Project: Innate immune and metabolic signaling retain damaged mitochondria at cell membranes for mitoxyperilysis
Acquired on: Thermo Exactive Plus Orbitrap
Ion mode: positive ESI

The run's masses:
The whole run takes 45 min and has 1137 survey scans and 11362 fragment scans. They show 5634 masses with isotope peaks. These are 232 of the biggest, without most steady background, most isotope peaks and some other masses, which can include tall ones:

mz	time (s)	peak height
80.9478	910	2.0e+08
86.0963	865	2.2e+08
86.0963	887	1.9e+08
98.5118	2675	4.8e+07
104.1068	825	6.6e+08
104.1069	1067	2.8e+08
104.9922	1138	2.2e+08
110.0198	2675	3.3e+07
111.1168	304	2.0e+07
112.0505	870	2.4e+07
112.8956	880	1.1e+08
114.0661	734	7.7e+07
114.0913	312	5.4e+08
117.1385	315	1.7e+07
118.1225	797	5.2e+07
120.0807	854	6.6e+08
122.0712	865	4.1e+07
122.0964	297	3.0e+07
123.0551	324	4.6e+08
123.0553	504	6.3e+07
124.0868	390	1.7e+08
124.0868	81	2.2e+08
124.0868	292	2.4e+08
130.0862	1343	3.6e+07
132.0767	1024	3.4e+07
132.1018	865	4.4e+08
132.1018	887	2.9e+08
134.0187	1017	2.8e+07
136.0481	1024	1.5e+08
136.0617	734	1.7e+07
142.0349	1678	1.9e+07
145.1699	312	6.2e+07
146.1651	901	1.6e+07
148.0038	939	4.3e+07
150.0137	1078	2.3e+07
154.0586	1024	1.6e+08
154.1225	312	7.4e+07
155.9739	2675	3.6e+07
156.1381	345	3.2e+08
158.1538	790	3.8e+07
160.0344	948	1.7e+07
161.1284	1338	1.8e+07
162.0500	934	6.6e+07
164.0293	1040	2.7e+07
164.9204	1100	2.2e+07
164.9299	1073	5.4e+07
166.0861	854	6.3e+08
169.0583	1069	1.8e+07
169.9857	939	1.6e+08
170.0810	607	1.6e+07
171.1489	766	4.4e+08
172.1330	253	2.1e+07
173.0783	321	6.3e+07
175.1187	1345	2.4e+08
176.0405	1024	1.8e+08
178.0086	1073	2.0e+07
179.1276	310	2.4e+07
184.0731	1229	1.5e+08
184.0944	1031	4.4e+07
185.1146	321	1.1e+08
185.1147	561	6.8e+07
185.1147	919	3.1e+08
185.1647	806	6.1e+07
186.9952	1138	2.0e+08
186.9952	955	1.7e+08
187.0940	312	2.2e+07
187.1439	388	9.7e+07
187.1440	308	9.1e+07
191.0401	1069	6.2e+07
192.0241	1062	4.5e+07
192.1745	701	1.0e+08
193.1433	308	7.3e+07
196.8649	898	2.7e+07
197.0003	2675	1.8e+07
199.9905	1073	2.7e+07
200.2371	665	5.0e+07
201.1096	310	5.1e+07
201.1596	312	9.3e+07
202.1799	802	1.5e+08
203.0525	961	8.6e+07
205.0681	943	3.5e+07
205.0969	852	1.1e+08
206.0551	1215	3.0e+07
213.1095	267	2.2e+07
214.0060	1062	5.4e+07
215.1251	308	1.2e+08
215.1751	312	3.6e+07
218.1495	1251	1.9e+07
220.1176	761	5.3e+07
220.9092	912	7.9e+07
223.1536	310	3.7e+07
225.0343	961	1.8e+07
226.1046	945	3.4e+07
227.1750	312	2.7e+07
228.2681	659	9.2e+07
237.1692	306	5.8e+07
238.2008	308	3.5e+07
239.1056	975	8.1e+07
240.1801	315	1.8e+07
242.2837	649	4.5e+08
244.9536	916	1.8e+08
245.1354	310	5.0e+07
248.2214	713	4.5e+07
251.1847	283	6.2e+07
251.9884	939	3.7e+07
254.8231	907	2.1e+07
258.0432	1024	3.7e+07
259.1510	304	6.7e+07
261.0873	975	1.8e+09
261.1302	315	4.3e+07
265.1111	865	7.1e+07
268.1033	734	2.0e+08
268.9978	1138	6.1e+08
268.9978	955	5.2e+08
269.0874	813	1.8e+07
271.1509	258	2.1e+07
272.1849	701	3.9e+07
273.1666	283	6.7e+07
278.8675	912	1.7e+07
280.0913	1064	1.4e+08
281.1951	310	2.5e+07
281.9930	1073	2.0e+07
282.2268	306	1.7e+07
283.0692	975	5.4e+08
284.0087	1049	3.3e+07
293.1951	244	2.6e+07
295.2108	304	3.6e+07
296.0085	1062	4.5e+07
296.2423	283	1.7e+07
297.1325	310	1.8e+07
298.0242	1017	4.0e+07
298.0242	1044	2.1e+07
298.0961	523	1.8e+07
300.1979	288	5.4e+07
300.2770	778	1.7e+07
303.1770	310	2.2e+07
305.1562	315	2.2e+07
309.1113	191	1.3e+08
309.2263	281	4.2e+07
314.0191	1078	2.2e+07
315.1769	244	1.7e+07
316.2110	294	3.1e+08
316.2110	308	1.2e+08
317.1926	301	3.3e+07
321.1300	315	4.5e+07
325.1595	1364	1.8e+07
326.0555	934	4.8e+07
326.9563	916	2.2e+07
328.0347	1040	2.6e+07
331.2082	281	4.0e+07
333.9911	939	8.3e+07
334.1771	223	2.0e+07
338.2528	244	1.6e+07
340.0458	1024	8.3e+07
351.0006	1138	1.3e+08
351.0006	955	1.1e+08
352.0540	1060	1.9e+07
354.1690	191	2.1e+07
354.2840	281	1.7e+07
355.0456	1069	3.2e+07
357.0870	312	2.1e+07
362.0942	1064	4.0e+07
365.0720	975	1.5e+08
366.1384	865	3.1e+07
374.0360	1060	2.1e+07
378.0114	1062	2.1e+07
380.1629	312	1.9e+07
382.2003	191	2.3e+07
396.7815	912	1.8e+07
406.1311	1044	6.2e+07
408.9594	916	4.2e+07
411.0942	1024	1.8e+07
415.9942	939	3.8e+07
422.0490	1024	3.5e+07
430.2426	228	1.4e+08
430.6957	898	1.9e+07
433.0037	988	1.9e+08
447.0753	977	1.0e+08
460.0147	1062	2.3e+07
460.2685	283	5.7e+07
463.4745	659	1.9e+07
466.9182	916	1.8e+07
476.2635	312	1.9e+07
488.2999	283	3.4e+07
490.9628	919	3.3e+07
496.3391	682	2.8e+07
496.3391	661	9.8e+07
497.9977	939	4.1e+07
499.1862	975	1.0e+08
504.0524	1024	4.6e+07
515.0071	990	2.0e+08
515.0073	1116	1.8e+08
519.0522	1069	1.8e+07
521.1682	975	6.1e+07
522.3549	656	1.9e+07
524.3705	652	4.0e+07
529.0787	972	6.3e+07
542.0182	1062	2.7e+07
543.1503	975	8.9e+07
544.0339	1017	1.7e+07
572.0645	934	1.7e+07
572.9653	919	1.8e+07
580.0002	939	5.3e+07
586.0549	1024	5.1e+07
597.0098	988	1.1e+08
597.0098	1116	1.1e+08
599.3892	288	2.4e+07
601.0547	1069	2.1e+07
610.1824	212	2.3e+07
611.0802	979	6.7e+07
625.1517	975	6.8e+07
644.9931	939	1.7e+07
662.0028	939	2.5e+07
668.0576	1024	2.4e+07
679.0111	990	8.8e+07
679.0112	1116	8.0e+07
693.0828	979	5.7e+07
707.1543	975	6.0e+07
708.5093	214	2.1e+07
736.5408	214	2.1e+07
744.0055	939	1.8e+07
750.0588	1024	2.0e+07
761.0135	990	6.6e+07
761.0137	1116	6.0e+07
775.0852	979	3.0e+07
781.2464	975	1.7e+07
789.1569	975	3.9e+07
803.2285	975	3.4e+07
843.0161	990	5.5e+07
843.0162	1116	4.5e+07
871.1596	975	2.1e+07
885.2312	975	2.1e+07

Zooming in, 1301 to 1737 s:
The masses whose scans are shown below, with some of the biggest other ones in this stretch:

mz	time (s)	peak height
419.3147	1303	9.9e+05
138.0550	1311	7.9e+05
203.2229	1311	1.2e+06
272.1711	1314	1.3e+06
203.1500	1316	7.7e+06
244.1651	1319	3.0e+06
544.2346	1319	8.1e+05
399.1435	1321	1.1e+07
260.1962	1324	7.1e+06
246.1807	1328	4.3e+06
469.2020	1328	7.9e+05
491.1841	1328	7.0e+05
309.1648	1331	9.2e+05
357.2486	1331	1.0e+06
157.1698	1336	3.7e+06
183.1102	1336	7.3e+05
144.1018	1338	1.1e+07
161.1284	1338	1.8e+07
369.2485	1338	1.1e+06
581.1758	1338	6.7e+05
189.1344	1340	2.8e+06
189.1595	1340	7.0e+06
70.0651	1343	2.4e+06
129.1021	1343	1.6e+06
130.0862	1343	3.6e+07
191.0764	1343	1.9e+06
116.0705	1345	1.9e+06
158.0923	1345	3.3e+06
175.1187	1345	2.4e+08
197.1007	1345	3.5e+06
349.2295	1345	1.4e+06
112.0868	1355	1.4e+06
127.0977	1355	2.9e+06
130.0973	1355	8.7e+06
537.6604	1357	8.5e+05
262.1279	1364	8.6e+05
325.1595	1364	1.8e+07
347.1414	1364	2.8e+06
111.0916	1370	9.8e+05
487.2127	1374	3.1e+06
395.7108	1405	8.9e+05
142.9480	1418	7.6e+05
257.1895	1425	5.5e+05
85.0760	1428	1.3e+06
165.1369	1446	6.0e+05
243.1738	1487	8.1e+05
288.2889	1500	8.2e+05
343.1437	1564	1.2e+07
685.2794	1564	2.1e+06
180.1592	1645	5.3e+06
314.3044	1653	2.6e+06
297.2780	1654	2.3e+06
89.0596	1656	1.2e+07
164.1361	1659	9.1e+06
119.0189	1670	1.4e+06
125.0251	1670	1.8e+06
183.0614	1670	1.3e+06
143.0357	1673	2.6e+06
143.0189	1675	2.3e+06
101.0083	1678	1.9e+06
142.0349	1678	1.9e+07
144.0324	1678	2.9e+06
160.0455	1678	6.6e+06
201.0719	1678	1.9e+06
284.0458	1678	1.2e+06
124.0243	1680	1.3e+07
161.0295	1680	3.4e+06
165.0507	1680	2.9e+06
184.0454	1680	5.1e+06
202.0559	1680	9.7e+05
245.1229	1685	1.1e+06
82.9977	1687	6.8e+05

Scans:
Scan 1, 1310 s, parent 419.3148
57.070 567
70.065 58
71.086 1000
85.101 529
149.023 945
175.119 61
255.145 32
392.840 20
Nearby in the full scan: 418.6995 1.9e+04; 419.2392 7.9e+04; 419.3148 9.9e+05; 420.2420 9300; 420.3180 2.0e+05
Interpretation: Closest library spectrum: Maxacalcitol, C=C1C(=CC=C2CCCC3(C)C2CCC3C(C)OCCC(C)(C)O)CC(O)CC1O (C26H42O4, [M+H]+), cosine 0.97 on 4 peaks; too weak to name it. Candidate ion formulas, none certain: C26H43O4+, score 0.89. If C26H43O4+: assigned product ions: 149.023 C8H5O3+, 85.101 C6H13+, 71.086 C5H11+, 57.070 C4H9+.

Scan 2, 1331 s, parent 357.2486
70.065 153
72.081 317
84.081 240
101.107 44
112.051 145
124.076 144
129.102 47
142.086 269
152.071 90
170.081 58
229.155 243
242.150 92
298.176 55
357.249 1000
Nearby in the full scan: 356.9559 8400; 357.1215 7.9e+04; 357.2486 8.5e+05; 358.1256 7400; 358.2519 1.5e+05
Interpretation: Best ion formula, uncertain: C17H33N4O4+. This spectrum alone may not be enough to confirm it. Estimated probability 0.82.
Peaks:
- 70.065 C4H8N+
- 72.081 C4H10N+
- 84.081 C5H10N+
- 101.107 C5H13N2+
- 112.051 C4H6N3O+
- 124.076 C7H10NO+
- 129.102 C6H13N2O+
- 142.086 C7H12NO2+
- 152.071 C8H10NO2+
- 170.081 C8H12NO3+ loss of C9H21N3O
- 229.155 C11H21N2O3+ loss of C6H12N2O
- 242.150 C11H20N3O3+ loss of C6H13NO
- 298.176 C14H24N3O4+ loss of C3H9N
- 357.249 C17H33N4O4+ (precursor)

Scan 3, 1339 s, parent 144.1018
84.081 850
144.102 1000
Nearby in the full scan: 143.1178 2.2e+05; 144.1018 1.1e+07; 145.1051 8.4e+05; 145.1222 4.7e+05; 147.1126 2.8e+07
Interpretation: The ion is C7H14NO2+. Estimated probability 0.96.
Peaks:
- 84.081 C5H10N+ loss of C2H4O2
- 144.102 C7H14NO2+ (precursor)

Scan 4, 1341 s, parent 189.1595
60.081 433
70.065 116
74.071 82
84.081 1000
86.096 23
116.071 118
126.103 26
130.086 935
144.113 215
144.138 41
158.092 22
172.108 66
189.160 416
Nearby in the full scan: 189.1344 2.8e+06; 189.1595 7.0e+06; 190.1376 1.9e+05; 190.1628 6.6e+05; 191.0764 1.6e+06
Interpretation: The ion is C9H21N2O2+. Estimated probability 1.00. Class: Carboxylic acids and derivatives.
Peaks:
- 60.081 C3H10N+ loss of C6H11NO2
- 70.065 C4H8N+ loss of C5H13NO2
- 84.081 C5H10N+ loss of C4H11NO2
- 116.071 C5H10NO2+ loss of C4H11N
- 130.086 C6H12NO2+ loss of C3H9N
- 144.138 C8H18NO+ loss of CH3NO
- 189.160 C9H21N2O2+ (precursor)

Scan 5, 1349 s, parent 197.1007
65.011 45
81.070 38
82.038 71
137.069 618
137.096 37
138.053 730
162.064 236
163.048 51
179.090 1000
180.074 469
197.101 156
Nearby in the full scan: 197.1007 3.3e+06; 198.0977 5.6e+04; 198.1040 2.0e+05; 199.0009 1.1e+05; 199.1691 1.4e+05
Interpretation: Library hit: Arginine; C6H14N4O2; [M+Na]+; N=C(N)NCCCC(N)C(=O)O. Stereochemistry is not determined.
Peaks:
- 137.069 C5H10N2NaO+ loss of CH4N2O
- 138.053 C5H9NNaO2+ loss of CH5N3
- 179.090 C6H12N4NaO+ loss of H2O
- 180.074 C6H11N3NaO2+ loss of NH3
- 197.101 C6H14N4NaO2+ (precursor)

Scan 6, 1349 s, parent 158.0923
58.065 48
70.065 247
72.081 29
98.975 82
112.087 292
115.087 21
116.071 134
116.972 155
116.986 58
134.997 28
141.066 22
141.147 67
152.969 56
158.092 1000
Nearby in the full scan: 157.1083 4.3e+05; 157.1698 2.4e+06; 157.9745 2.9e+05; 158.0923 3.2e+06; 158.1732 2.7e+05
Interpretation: Best ion formula, uncertain: C6H12N3O2+. Possibly formed in the source. Estimated probability 0.69.
Peaks:
- 58.065 C3H8N+ loss of C3H4N2O2
- 70.065 C4H8N+ loss of C2H4N2O2
- 72.081 C4H10N+ loss of C2H2N2O2
- 112.087 C5H10N3+ loss of CH2O2
- 115.087 C5H11N2O+ loss of HNCO
- 116.071 C5H10NO2+ loss of CH2N2
- 141.066 C6H9N2O2+ loss of NH3
- 158.092 C6H12N3O2+ (precursor)

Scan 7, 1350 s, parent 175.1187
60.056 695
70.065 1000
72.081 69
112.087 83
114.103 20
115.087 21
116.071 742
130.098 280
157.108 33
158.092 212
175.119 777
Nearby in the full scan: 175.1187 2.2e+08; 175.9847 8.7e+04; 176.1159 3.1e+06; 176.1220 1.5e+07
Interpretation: Elutes with scan 5, and the two masses fit one molecule, C6H14N4O2, as [M+Na]+ there and [M+H]+ here. [M+H]+, C6H14N4O2, N=C(N)NCCCC(N)C(=O)O, Arginine [level 2]. Compound class: Carboxylic acids and derivatives.
Peaks:
- 70.065 C4H8N+ loss of C2H7N3O2
- 72.081 C4H10N+ loss of C2H5N3O2
- 112.087 C5H10N3+ loss of CH5NO2
- 114.103 C5H12N3+ loss of CH3NO2
- 115.087 C5H11N2O+ loss of CH4N2O
- 116.071 C5H10NO2+ (piece *CCCC(N)C(=O)O)
- 130.098 C5H12N3O+ loss of CH3NO
- 157.108 C6H13N4O+ loss of H2O
- 158.092 C6H12N3O2+ loss of NH3
- 175.119 C6H15N4O2+ (precursor)

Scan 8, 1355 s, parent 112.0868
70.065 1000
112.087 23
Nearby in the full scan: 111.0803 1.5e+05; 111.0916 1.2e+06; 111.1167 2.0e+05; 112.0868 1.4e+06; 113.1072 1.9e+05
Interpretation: The ion is C5H10N3+. Estimated probability 0.99.
Peaks:
- 70.065 C4H8N+ loss of CH2N2
- 112.087 C5H10N3+ (precursor)

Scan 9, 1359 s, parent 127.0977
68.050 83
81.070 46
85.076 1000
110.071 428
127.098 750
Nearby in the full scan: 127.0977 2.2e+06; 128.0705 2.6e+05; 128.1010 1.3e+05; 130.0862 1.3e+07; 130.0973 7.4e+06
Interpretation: Ion C5H11N4+, likely [M+H]+ of C5H10N4; structure open. Estimated probability 0.87.
Peaks:
- 68.050 C4H6N+ loss of CH5N3
- 85.076 C4H9N2+ loss of CH2N2
- 110.071 C5H8N3+ loss of NH3
- 127.098 C5H11N4+ (precursor)
Chance of each structure for C5H10N4 [M+H]+:
- 2-(3-cyanopropyl)guanidine, N#CCCCN=C(N)N 0.49
- 5,6-dihydro-1H-pyridazine-2-carboximidamide, N=C(N)N1C=CCCN1 0.04
- none of these 0.47

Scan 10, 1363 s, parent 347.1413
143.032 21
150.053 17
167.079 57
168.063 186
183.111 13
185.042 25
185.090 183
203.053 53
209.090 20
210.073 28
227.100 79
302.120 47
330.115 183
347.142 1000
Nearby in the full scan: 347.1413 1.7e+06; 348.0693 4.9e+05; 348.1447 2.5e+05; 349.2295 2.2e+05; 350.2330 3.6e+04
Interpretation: Ion C12H24N2NaO8+, likely [M+Na]+ of C12H24N2O8; structure open. Estimated probability 0.99.
Peaks:
- 143.032 C4H8NaO4+
- 150.053 C6H9NNaO2+ loss of C6H15NO6
- 167.079 C6H12N2NaO2+ loss of C6H12O6
- 168.063 C6H11NNaO3+ loss of C6H13NO5
- 183.111 C7H16N2NaO2+ loss of C5H8O6
- 185.042 C6H10NaO5+ loss of C6H14N2O3
- 185.090 C6H14N2NaO3+ loss of C6H10O5
- 203.053 C6H12NaO6+ loss of C6H12N2O2
- 209.090 C8H14N2NaO3+ loss of C4H10O5
- 210.073 C8H13NNaO4+ loss of C4H11NO4
- 227.100 C8H16N2NaO4+ loss of C4H8O4
- 302.120 C11H21NNaO7+ loss of CH3NO
- 330.115 C12H21NNaO8+ loss of NH3
- 347.142 C12H24N2NaO8+ (precursor)
Chance of each structure for C12H24N2O8 [M+Na]+:
- 5-(beta-galactosyloxy)-lysine, NCC(CCC(N)C(=O)O)OC1OC(CO)C(O)C(O)C1O 0.21
- NCC(O)CCC(NC1OC(CO)C(O)C(O)C1O)C(=O)O 0.03
- none of these 0.76

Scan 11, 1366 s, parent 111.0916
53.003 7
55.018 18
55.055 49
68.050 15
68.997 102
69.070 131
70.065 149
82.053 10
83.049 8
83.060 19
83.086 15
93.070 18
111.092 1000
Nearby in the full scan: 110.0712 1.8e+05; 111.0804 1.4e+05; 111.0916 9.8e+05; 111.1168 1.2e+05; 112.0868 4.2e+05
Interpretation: The ion is C6H11N2+. Estimated probability 0.97.
Peaks:
- 55.055 C4H7+ loss of C2H4N2
- 68.050 C4H6N+ loss of C2H5N
- 69.070 C5H9+ loss of CH2N2
- 70.065 C4H8N+ loss of C2H3N
- 83.060 C4H7N2+ loss of C2H4
- 111.092 C6H11N2+ (precursor)

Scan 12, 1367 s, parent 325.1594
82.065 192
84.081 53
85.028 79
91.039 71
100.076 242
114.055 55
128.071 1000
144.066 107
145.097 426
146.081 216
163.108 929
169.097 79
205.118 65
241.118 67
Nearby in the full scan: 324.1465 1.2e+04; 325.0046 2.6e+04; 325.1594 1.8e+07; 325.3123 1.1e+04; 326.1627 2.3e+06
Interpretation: Comes out with scan 10, and the two masses fit one molecule, C12H24N2O8, as [M+Na]+ there and [M+H]+ here. Likely 5-(beta-galactosyloxy)-lysine, NCC(CCC(N)C(=O)O)OC1OC(CO)C(O)C(O)C1O or a close isomer (C12H24N2O8, [M+H]+). Estimated probability 0.72. Class: Fatty Acyls.
Peaks:
- 82.065 C5H8N+
- 84.081 C5H10N+
- 85.028 C4H5O2+
- 91.039 C3H7O3+
- 100.076 C5H10NO+
- 114.055 C5H8NO2+
- 128.071 C6H10NO2+ loss of C6H15NO6
- 144.066 C6H10NO3+ loss of C6H15NO5
- 145.097 C6H13N2O2+ loss of C6H12O6
- 146.081 C6H12NO3+ loss of C6H13NO5
- 163.108 C6H15N2O3+ loss of C6H10O5
- 169.097 C8H13N2O2+
- 205.118 C8H17N2O4+ loss of C4H8O4
- 241.118 C11H17N2O4+

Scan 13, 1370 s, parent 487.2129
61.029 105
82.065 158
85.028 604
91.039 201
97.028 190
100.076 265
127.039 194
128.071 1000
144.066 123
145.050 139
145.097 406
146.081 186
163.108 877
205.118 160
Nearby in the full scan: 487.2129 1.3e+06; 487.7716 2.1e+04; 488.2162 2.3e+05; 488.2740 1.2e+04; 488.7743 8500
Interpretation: Tentative: Glucosylgalactosyl hydroxylysine (C18H34N2O13, [M+H]+), NCC(CCC(N)C(=O)O)OC1OC(CO)C(O)C(O)C1OC1OC(CO)C(O)C(O)C1O, or a close isomer. Compound class: Fatty Acyls.
Peaks:
- 100.076 C5H10NO+
- 127.039 C6H7O3+
- 128.071 C6H10NO2+
- 144.066 C6H10NO3+
- 145.097 C6H13N2O2+
- 146.081 C6H12NO3+
- 163.108 C6H15N2O3+
- 205.118 C8H17N2O4+

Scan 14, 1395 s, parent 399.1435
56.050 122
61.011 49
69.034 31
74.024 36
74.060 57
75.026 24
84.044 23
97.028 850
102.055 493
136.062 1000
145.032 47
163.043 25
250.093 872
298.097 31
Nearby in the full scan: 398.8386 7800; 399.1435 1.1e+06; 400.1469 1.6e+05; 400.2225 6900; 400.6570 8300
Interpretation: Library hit: S-adenosyl-L-methionine; C15H22N6O5S; [M+H]+; C[S+](CCC(N)C(=O)[O-])CC1OC(n2cnc3c(N)ncnc32)C(O)C1O. Stereochemistry is not determined. Belongs to 5-deoxyribonucleosides.
Peaks:
- 56.050 C3H6N+
- 61.011 C2H5S+
- 69.034 C4H5O+
- 74.024 C2H4NO2+
- 74.060 C3H8NO+
- 75.026 C3H7S+
- 84.044 C4H6NO+
- 97.028 C5H5O2+
- 102.055 C4H8NO2+
- 136.062 C5H6N5+ protonated adenine
- 145.032 C6H9O2S+
- 163.043 C6H11O3S+
- 250.093 C10H12N5O3+ (piece *CC1OC(n2cnc3c(N)ncnc32)C(O)C1O)
- 298.097 C11H16N5O3S+ loss of C4H7NO2

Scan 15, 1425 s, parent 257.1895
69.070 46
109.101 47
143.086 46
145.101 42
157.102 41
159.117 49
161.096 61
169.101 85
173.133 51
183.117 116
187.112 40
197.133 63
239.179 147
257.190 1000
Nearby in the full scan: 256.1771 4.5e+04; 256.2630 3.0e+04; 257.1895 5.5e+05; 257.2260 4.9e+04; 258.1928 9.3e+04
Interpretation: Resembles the [M+H-2H2O]+ spectrum of 12-Hydroxy lauric acid (O=C(O)CCCCCCCCCCCO, m/z 181.1587); the precursor differs by +C6H4. Ion formula C18H25O+. The scaffold is a hypothesis.
Peaks:
- 69.070 C5H9+ loss of C13H16O
- 109.101 C8H13+ loss of C10H12O
- 143.086 C11H11+ loss of C7H14O
- 145.101 C11H13+ loss of C7H12O
- 157.102 C12H13+ loss of C6H12O
- 159.117 C12H15+ loss of C6H10O
- 161.096 C11H13O+ loss of C7H12
- 169.101 C13H13+ loss of C5H12O
- 173.133 C13H17+ loss of C5H8O
- 183.117 C14H15+ loss of C4H10O
- 187.112 C13H15O+ loss of C5H10
- 197.133 C15H17+ loss of C3H8O
- 239.179 C18H23+ loss of H2O
- 257.190 C18H25O+ (precursor)

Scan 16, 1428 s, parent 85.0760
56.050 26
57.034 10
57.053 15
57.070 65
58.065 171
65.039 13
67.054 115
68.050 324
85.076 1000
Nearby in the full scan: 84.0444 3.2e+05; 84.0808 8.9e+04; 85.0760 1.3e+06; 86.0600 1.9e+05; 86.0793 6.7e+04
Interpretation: Ion C4H9N2+, likely [M+H]+ of C4H8N2; structure open. Estimated probability 0.95.
Peaks:
- 56.050 C3H6N+ loss of CH3N
- 58.065 C3H8N+ loss of HCN
- 68.050 C4H6N+ loss of NH3
- 85.076 C4H9N2+ (precursor)
Chance of each structure for C4H8N2 [M+H]+:
- 4-aminobutanenitrile, N#CCCCN 0.11
- none of these 0.89

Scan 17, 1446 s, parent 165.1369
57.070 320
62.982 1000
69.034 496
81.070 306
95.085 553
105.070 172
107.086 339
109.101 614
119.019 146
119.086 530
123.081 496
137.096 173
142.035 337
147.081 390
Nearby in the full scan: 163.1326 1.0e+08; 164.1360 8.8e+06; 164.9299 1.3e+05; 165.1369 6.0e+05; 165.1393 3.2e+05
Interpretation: Fragments with one fitting formula: 119.086 C9H11+, 109.101 C8H13+, 107.086 C8H11+, 105.070 C8H9+, 95.085 C7H11+, 81.070 C6H9+, 57.070 C4H9+. The spectrum may be mixed.

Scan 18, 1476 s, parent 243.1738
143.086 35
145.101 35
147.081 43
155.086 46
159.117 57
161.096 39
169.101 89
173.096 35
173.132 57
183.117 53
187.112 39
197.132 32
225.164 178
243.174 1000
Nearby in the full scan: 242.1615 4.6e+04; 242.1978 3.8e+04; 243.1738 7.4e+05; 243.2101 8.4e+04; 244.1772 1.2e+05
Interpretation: The ion is C17H23O+. Estimated probability 1.00.
Peaks:
- 143.086 C11H11+ loss of C6H12O
- 145.101 C11H13+ loss of C6H10O
- 147.081 C10H11O+ loss of C7H12
- 155.086 C12H11+ loss of C5H12O
- 159.117 C12H15+ loss of C5H8O
- 161.096 C11H13O+ loss of C6H10
- 169.101 C13H13+ loss of C4H10O
- 173.096 C12H13O+ loss of C5H10
- 173.132 C13H17+ loss of C4H6O
- 183.117 C14H15+ loss of C3H8O
- 187.112 C13H15O+ loss of C4H8
- 197.132 C15H17+ loss of C2H6O
- 225.164 C17H21+ loss of H2O
- 243.174 C17H23O+ (precursor)
Chance of each structure:
- falcarindiol, C=CC(O)C#CC#CC(O)C=CCCCCCCC as [M+H-H2O]+ 0.06
- 1,1,4a,6-tetramethyl-2,3,4,9a-tetrahydrofluoren-9-one, Cc1ccc2c(c1)C1(C)CCCC(C)(C)C1C2=O as [M+H]+ 0.05
- none of these 0.89

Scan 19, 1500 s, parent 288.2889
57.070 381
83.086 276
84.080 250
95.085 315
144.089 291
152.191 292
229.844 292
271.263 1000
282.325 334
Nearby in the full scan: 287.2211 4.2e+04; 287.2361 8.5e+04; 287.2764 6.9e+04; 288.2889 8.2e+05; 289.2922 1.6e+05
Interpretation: The ion is C17H38NO2+. Estimated probability 1.00.
Peaks:
- 57.070 C4H9+
- 83.086 C6H11+
- 95.085 C7H11+
- 271.263 C17H35O2+ loss of NH3

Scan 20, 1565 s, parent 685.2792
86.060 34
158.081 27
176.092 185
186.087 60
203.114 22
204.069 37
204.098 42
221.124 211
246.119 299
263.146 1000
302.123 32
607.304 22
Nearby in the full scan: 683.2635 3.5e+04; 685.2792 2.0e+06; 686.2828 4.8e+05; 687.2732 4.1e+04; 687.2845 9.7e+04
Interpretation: No confident match or formula.

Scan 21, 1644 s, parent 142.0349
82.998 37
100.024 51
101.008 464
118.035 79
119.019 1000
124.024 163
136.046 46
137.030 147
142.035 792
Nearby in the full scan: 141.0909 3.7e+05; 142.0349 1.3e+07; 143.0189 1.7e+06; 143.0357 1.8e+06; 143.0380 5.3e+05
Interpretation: Reads as magnesium adduct ion (MgC4H8NO3+). Estimated probability 0.95.

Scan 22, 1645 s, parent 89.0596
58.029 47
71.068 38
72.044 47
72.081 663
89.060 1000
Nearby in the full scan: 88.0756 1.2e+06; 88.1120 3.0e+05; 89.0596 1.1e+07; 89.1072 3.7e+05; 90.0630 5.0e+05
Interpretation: Best ion formula, uncertain: C4H9O2+. This ion alone may not settle the call.

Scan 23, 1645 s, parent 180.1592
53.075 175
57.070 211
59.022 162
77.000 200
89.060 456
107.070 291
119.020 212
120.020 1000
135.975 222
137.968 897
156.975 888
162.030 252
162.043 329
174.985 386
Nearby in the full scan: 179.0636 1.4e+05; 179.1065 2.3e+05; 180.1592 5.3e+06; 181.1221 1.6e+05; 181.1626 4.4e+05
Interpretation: Likely inorganic or metal-containing ion. This scan alone may not settle the call. Estimated probability 0.78.

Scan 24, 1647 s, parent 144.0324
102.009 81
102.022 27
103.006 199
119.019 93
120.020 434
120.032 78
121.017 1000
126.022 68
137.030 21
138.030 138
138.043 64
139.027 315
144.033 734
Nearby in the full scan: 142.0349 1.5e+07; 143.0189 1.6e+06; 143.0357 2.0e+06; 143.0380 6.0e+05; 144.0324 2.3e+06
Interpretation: Reads as calcium adduct ion (CaC4H10NO2+). Estimated probability 0.57.

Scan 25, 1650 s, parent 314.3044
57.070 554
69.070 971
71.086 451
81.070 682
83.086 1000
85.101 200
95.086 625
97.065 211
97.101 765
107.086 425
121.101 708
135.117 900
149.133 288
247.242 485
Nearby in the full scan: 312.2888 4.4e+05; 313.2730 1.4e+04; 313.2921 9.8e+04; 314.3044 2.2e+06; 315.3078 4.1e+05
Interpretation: Ion C19H40NO2+, likely [M+NH4]+ of C19H36O2; structure open. Estimated probability 0.72. Class: Fatty Acyls.
Peaks:
- 57.070 C4H9+
- 69.070 C5H9+
- 71.086 C5H11+
- 81.070 C6H9+
- 83.086 C6H11+
- 85.101 C6H13+
- 95.086 C7H11+
- 97.065 C6H9O+
- 97.101 C7H13+
- 107.086 C8H11+
- 121.101 C9H13+
- 135.117 C10H15+
- 149.133 C11H17+
- 247.242 C18H31+

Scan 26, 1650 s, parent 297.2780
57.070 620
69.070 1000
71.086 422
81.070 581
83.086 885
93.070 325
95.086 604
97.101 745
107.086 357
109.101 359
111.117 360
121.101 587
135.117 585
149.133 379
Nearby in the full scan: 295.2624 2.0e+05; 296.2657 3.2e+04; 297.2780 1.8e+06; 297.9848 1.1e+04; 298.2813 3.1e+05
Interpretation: Tentatively the lipid FA 18:1 methyl ester (C19H36O2, [M+H]+). Estimated probability 0.65.
Peaks:
- 57.070 C4H9+
- 69.070 C5H9+
- 71.086 C5H11+
- 81.070 C6H9+
- 83.086 C6H11+
- 93.070 C7H9+
- 95.086 C7H11+
- 97.101 C7H13+
- 107.086 C8H11+
- 109.101 C8H13+ loss of C11H24O2
- 111.117 C8H15+ loss of C11H22O2
- 121.101 C9H13+
- 135.117 C10H15+
- 149.133 C11H17+

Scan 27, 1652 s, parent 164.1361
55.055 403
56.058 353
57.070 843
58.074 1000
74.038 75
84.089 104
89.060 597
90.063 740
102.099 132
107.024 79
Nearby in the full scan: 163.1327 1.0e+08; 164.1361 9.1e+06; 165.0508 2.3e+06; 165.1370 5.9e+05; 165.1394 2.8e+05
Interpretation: Unknown.

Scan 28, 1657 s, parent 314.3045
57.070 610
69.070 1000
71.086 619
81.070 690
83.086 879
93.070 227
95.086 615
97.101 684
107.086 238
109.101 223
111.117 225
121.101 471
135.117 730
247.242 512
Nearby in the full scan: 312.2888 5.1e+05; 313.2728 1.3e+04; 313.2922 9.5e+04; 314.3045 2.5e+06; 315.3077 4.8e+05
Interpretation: Ion C19H40NO2+, likely [M+NH4]+ of C19H36O2; structure open. Estimated probability 0.71. Class: Fatty Acyls.
Peaks:
- 57.070 C4H9+
- 69.070 C5H9+
- 71.086 C5H11+
- 81.070 C6H9+
- 83.086 C6H11+
- 93.070 C7H9+
- 95.086 C7H11+
- 97.101 C7H13+
- 107.086 C8H11+
- 109.101 C8H13+
- 111.117 C8H15+
- 121.101 C9H13+
- 135.117 C10H15+
- 247.242 C18H31+

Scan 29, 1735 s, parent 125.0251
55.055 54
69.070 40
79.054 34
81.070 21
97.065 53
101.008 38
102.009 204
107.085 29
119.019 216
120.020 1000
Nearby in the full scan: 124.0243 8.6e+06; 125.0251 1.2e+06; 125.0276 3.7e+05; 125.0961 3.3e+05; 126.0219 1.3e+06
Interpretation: Not annotated.

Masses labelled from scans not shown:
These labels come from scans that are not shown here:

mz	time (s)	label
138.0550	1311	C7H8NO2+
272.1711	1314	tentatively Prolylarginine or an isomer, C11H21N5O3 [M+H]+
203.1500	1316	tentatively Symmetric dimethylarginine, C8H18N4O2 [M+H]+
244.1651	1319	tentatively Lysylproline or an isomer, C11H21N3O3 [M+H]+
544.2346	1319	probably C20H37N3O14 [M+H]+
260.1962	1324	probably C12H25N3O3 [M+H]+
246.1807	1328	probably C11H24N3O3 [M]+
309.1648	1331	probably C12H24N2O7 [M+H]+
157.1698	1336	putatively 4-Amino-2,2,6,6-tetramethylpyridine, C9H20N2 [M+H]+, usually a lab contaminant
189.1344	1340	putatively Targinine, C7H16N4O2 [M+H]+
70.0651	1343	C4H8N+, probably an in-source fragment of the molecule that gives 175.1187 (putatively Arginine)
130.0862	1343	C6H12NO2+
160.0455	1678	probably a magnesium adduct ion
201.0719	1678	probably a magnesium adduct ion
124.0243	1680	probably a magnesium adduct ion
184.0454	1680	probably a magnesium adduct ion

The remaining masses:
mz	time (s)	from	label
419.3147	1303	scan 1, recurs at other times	unassigned (perhaps background, or a peak's tail)
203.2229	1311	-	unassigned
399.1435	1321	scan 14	putatively S-adenosyl-L-methionine, C15H22N6O5S [M+H]+
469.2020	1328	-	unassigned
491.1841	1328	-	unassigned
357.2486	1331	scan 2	tentatively C17H33N4O4+
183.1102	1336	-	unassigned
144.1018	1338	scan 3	C7H14NO2+
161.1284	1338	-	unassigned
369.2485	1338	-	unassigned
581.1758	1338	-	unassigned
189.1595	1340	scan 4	C9H21N2O2+
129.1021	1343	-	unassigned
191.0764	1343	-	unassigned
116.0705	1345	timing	probably an in-source fragment of the molecule that gives 175.1187 (putatively Arginine)
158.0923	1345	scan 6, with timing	probably [M+H-NH3]+ of the molecule that gives 175.1187 (putatively Arginine)
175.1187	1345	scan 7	putatively Arginine, C6H14N4O2 [M+H]+
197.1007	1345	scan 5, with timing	probably [M+Na]+ of the molecule that gives 175.1187 (putatively Arginine)
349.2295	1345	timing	probably [2M+H]+ of the molecule that gives 175.1187 (putatively Arginine)
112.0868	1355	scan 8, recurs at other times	C5H10N3+ (perhaps background, or a peak's tail)
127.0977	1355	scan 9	probably C5H10N4 [M+H]+
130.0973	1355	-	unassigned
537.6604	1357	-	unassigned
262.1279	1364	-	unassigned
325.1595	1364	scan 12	likely 5-(beta-galactosyloxy)-lysine or an isomer, C12H24N2O8 [M+H]+
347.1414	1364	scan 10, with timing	probably [M+Na]+ of the molecule that gives 325.1595 (likely 5-(beta-galactosyloxy)-lysine or an isomer)
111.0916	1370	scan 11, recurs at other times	C6H11N2+ (perhaps background, or a peak's tail)
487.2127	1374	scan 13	tentatively Glucosylgalactosyl hydroxylysine or an isomer, C18H34N2O13 [M+H]+
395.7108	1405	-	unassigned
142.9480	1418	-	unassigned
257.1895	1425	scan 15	C18H25O+
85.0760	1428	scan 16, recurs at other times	probably C4H8N2 [M+H]+ (perhaps background, or a peak's tail)
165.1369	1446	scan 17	unassigned
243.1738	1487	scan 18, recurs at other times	C17H23O+ (perhaps background, or a peak's tail)
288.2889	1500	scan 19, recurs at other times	C17H38NO2+ (perhaps background, or a peak's tail)
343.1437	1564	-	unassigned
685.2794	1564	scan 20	unassigned
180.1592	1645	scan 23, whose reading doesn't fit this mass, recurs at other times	unassigned (perhaps background, or a peak's tail)
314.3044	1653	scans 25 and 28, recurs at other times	probably C19H36O2 [M+NH4]+ (perhaps background, or a peak's tail)
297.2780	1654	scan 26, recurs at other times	tentatively FA 18:1 methyl ester, C19H36O2 [M+H]+ (perhaps background, or a peak's tail)
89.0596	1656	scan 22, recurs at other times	tentatively C4H9O2+ (perhaps background, or a peak's tail)
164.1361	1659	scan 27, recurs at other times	unassigned (perhaps background, or a peak's tail)
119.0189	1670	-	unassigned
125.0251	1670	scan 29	unassigned
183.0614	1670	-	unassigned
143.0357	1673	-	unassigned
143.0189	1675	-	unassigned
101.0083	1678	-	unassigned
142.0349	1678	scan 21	probably a magnesium adduct ion
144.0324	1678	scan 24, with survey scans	probably an isotope peak of 142.0349
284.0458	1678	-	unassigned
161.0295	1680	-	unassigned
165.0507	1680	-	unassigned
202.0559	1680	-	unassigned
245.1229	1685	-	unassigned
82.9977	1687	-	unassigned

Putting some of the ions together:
- At 1345 s, 6 masses probably come from one molecule, putatively Arginine (C6H14N4O2): 175.1187 [M+H]+, 197.1007 [M+Na]+, 349.2295 [2M+H]+, 158.0923 [M+H-NH3]+, 70.0651 fragment and 116.0705 fragment.
- At 1364 s, 2 masses probably come from one molecule, likely 5-(beta-galactosyloxy)-lysine or an isomer (C12H24N2O8): 325.1595 [M+H]+ and 347.1414 [M+Na]+.